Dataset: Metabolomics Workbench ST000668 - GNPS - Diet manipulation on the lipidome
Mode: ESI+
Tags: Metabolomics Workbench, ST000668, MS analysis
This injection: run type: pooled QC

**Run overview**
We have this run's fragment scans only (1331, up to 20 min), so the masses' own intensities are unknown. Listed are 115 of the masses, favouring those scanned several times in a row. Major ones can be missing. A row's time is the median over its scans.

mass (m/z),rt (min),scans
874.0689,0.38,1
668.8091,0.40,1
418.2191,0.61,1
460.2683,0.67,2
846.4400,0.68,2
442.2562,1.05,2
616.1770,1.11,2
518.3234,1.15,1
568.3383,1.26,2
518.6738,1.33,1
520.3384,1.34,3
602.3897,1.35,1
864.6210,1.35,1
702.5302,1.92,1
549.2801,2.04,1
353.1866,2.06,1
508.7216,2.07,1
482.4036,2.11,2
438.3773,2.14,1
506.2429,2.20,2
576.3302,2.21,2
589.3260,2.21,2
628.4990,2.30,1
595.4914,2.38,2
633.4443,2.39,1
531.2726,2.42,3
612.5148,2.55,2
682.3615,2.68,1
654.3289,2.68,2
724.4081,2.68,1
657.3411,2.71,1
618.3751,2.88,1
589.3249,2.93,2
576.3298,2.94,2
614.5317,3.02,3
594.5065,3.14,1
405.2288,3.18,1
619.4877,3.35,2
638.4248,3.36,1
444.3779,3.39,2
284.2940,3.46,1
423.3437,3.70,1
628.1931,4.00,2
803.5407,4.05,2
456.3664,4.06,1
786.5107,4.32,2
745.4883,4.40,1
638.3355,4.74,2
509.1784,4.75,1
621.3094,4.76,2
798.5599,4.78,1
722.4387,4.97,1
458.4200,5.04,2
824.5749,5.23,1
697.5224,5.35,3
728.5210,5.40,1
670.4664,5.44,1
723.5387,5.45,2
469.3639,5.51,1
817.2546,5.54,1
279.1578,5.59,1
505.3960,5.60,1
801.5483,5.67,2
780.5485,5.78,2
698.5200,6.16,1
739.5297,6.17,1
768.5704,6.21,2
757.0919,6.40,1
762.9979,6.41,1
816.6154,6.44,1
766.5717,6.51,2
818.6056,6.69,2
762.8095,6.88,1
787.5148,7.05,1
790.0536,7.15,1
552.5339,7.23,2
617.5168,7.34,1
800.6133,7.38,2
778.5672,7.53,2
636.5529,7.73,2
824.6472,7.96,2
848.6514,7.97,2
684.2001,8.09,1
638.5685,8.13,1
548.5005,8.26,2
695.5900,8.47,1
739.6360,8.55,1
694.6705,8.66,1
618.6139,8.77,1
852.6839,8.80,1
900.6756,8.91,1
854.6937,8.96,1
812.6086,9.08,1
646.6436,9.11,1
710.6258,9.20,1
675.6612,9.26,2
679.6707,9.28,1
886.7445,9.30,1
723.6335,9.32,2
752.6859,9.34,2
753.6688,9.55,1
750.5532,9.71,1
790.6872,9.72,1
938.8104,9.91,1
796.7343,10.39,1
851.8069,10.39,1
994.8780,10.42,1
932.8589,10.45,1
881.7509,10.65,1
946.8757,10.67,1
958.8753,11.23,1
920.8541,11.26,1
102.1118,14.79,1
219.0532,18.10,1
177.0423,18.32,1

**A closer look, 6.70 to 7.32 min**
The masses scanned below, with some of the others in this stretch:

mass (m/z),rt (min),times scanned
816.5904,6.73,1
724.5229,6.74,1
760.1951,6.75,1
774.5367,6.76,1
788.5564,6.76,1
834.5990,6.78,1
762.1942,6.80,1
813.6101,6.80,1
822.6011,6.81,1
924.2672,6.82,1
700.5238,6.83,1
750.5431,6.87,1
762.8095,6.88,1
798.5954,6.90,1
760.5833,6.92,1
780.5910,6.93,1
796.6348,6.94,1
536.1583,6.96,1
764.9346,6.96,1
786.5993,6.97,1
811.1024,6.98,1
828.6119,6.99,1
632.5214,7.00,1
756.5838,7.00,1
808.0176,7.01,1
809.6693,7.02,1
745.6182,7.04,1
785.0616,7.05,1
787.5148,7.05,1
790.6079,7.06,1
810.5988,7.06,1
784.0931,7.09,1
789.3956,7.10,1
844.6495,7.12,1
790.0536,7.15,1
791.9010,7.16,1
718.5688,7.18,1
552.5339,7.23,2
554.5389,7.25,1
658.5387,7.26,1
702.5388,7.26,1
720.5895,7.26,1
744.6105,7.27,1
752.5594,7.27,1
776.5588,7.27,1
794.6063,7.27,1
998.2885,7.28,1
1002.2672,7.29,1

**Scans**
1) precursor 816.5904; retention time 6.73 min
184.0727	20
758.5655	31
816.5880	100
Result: Level 3: PC O-40:8 | C48H82NO7P | [M+H]+.
Peaks: 184.0727 C5H15NO4P+; 758.5655 C46H79O6P+•; 816.5880 C48H83NO7P+ precursor

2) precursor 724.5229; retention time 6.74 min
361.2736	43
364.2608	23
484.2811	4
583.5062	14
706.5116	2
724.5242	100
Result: Tentatively the lipid PE O-36:5 (C41H74NO7P, [M+H]+).
Peaks: 361.2736 C23H37O3+; 484.2811 C25H43NO6P+; 583.5062 C39H67O3+; 706.5116 C41H73NO6P+ (loss of H2O); 724.5242 C41H75NO7P+ precursor

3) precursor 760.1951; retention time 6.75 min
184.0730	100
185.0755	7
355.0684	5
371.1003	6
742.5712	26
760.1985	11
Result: Reads as siloxane background ion. This scan alone may not settle the call.

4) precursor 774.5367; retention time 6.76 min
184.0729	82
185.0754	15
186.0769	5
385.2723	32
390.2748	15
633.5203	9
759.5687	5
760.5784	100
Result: The ion is C45H77NO7P+. Likely class: Glycerophospholipids.
Peaks: 184.0729 C5H15NO4P+; 390.2748 C20H41NO4P+

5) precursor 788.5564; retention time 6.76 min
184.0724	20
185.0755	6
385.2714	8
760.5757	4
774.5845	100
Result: Ion formula probably C46H79NO7P+. Much of the strong signal is not assigned to this ion.

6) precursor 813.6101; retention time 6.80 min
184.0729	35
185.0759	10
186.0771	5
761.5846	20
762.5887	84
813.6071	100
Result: Ion formula probably C45H86N2O8P+.

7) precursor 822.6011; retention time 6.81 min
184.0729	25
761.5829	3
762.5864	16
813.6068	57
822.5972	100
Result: Ion formula probably C47H85NO8P+. This scan alone may not settle the call.

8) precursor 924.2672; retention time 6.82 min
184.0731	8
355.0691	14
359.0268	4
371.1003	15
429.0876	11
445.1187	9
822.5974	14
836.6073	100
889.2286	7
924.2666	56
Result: Reads as siloxane background ion. This scan alone may not settle the call.

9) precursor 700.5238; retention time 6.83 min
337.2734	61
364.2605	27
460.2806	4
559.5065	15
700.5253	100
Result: Tentatively the lipid PE O-34:3 (C39H74NO7P, [M+H]+).
Peaks: 337.2734 C21H37O3+; 364.2605 C18H39NO4P+; 460.2806 C23H43NO6P+; 559.5065 C37H67O3+; 700.5253 C39H75NO7P+ precursor

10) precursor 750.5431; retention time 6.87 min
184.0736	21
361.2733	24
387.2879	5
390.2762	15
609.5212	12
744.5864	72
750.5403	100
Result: The ion is C43H77NO7P+.

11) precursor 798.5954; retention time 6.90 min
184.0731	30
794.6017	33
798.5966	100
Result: Ion formula probably C45H85NO8P+.

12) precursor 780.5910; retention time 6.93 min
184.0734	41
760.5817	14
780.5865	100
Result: Ion formula probably C45H83NO7P+. This scan alone may not settle the call.
Peaks: 184.0734 C5H15NO4P+; 780.5865 C45H83NO7P+ precursor

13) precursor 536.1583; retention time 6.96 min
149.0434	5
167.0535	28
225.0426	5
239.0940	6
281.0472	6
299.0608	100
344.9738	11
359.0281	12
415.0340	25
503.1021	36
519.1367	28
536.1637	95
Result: Reads as siloxane background ion.

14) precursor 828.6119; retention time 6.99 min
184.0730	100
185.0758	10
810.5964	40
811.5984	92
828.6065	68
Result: Probably PC 38:3;O, C46H86NO9P, as [M+H]+.
Peaks: 184.0730 C5H15NO4P+; 810.5964 C46H85NO8P+ (loss of H2O); 828.6065 C46H87NO9P+ precursor

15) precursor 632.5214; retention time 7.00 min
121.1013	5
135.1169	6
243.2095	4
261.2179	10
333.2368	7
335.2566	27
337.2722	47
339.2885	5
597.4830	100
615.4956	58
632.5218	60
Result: DG 18:2_18:3, C39H66O5, [M+NH4]+; diacylglycerol by its class-specific fragments.
Peaks: 121.1013 C9H13+; 135.1169 C10H15+; 243.2095 C18H27+; 335.2566 C21H35O3+; 337.2722 C21H37O3+; 339.2885 C21H39O3+; 615.4956 C39H67O5+ (loss of NH3); 632.5218 C39H70NO5+ precursor

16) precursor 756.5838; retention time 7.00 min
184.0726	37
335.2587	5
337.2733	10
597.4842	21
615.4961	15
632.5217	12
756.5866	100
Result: Ion formula probably C43H83NO7P+. Likely class: Glycerophospholipids.
Peaks: 184.0726 C5H15NO4P+; 335.2587 C21H35O3+; 337.2733 C21H37O3+; 597.4842 C32H70O7P+; 756.5866 C43H83NO7P+ precursor

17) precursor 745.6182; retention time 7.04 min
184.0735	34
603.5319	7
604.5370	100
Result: The ion is C42H86N2O6P+.

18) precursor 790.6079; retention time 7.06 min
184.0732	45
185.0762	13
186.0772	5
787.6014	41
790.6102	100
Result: Ion formula probably C45H86NNaO6P+. Another ion of the same compound would help confirm this.

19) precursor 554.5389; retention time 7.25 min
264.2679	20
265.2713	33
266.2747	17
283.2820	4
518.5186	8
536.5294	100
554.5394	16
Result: Ion formula probably C35H70NO3+. The selected precursor is its M+2 isotope peak.

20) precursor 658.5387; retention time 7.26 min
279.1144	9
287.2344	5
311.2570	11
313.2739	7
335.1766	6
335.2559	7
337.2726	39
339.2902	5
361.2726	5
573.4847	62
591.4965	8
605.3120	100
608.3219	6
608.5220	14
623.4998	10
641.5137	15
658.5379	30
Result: [M+NH4]+ of DG 18:2_20:4, C41H68O5 (rule-based lipid annotation).
Peaks: 311.2570 C19H35O3+; 313.2739 C19H37O3+; 335.2559 C21H35O3+; 337.2726 C21H37O3+; 339.2902 C21H39O3+; 361.2726 C23H37O3+; 573.4847 C37H65O4+ (loss of C4H7NO); 591.4965 C37H67O5+ (loss of C4H5N); 608.5220 C37H70NO5+ (loss of C4H2); 623.4998 C41H67O4+ (loss of H2O + NH3); 641.5137 C41H69O5+ (loss of NH3); 658.5379 C41H72NO5+ precursor

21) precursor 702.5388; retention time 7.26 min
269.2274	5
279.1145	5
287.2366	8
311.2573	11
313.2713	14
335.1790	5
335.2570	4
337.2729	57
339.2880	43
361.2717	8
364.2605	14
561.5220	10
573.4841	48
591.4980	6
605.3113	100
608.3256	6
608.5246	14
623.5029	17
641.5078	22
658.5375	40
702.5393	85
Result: The ion is C39H77NO7P+. Likely class: Glycerophospholipids.
Peaks: 269.2274 C20H29+; 279.1145 C15H20O3P+; 287.2366 C20H31O+; 311.2573 C19H35O3+; 313.2713 C19H37O3+; 335.2570 C21H35O3+; 337.2729 C21H37O3+; 339.2880 C21H39O3+; 361.2717 C23H37O3+; 364.2605 C18H39NO4P+; 561.5220 C37H69O3+; 573.4841 C37H65O4+; 623.5029 C34H72O7P+ (loss of C5H5N); 702.5393 C39H77NO7P+ precursor

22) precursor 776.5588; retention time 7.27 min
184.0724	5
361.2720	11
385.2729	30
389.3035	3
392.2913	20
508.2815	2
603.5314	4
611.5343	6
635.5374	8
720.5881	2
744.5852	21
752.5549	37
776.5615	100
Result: The ion is C45H79NO7P+. Likely class: Glycerophospholipids.
Peaks: 184.0724 C5H15NO4P+; 361.2720 C23H37O3+; 389.3035 C25H41O3+; 392.2913 C20H43NO4P+; 508.2815 C27H43NO6P+; 603.5314 C39H71O4+; 776.5615 C45H79NO7P+ precursor

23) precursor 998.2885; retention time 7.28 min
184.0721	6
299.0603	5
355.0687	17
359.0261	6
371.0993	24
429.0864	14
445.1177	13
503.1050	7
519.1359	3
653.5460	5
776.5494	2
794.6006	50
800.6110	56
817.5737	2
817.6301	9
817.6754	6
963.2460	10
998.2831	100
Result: Reads as siloxane background ion. This scan alone may not settle the call.

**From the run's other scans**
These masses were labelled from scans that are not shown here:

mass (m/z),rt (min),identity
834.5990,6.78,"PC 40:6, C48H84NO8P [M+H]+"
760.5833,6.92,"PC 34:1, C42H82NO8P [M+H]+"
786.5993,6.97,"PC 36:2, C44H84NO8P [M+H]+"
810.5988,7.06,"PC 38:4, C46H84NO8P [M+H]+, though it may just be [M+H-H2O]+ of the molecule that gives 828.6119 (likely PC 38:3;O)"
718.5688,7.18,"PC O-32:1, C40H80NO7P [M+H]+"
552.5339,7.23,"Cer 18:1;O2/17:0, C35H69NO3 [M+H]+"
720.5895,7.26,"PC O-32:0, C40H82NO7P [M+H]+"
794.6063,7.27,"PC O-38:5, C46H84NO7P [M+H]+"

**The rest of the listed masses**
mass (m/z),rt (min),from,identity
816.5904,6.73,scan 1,"PC O-40:8, C48H82NO7P [M+H]+"
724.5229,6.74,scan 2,"tentatively PE O-36:5, C41H74NO7P [M+H]+"
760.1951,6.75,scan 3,probably a siloxane background ion
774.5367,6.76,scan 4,C45H77NO7P+
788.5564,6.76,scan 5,tentatively C46H79NO7P+ (the spectrum may be mixed)
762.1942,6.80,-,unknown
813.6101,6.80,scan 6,tentatively C45H86N2O8P+
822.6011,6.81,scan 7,tentatively C47H85NO8P+
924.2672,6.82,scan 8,probably a siloxane background ion
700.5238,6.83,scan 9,"tentatively PE O-34:3, C39H74NO7P [M+H]+"
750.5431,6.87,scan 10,probably C43H77NO7P+
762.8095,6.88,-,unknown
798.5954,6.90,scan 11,tentatively C45H85NO8P+
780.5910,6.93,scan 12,tentatively C45H83NO7P+
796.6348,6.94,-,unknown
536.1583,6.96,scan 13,probably a siloxane background ion
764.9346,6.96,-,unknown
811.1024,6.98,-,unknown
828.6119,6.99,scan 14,"likely PC 38:3;O, C46H86NO9P [M+H]+"
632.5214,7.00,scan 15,"DG 18:2_18:3, C39H66O5 [M+NH4]+"
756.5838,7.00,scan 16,tentatively C43H83NO7P+
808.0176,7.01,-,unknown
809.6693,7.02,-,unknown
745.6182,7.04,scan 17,probably C42H86N2O6P+
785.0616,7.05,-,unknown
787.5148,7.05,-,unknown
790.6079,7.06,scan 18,tentatively C45H86NNaO6P+
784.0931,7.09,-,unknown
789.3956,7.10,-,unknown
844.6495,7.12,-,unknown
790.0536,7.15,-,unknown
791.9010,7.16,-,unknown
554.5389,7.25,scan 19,perhaps an isotope peak of C35H70NO3+
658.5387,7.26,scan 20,"DG 18:2_20:4, C41H68O5 [M+NH4]+"
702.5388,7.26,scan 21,C39H77NO7P+
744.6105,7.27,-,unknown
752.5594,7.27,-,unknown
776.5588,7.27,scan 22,C45H79NO7P+
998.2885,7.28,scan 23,probably a siloxane background ion
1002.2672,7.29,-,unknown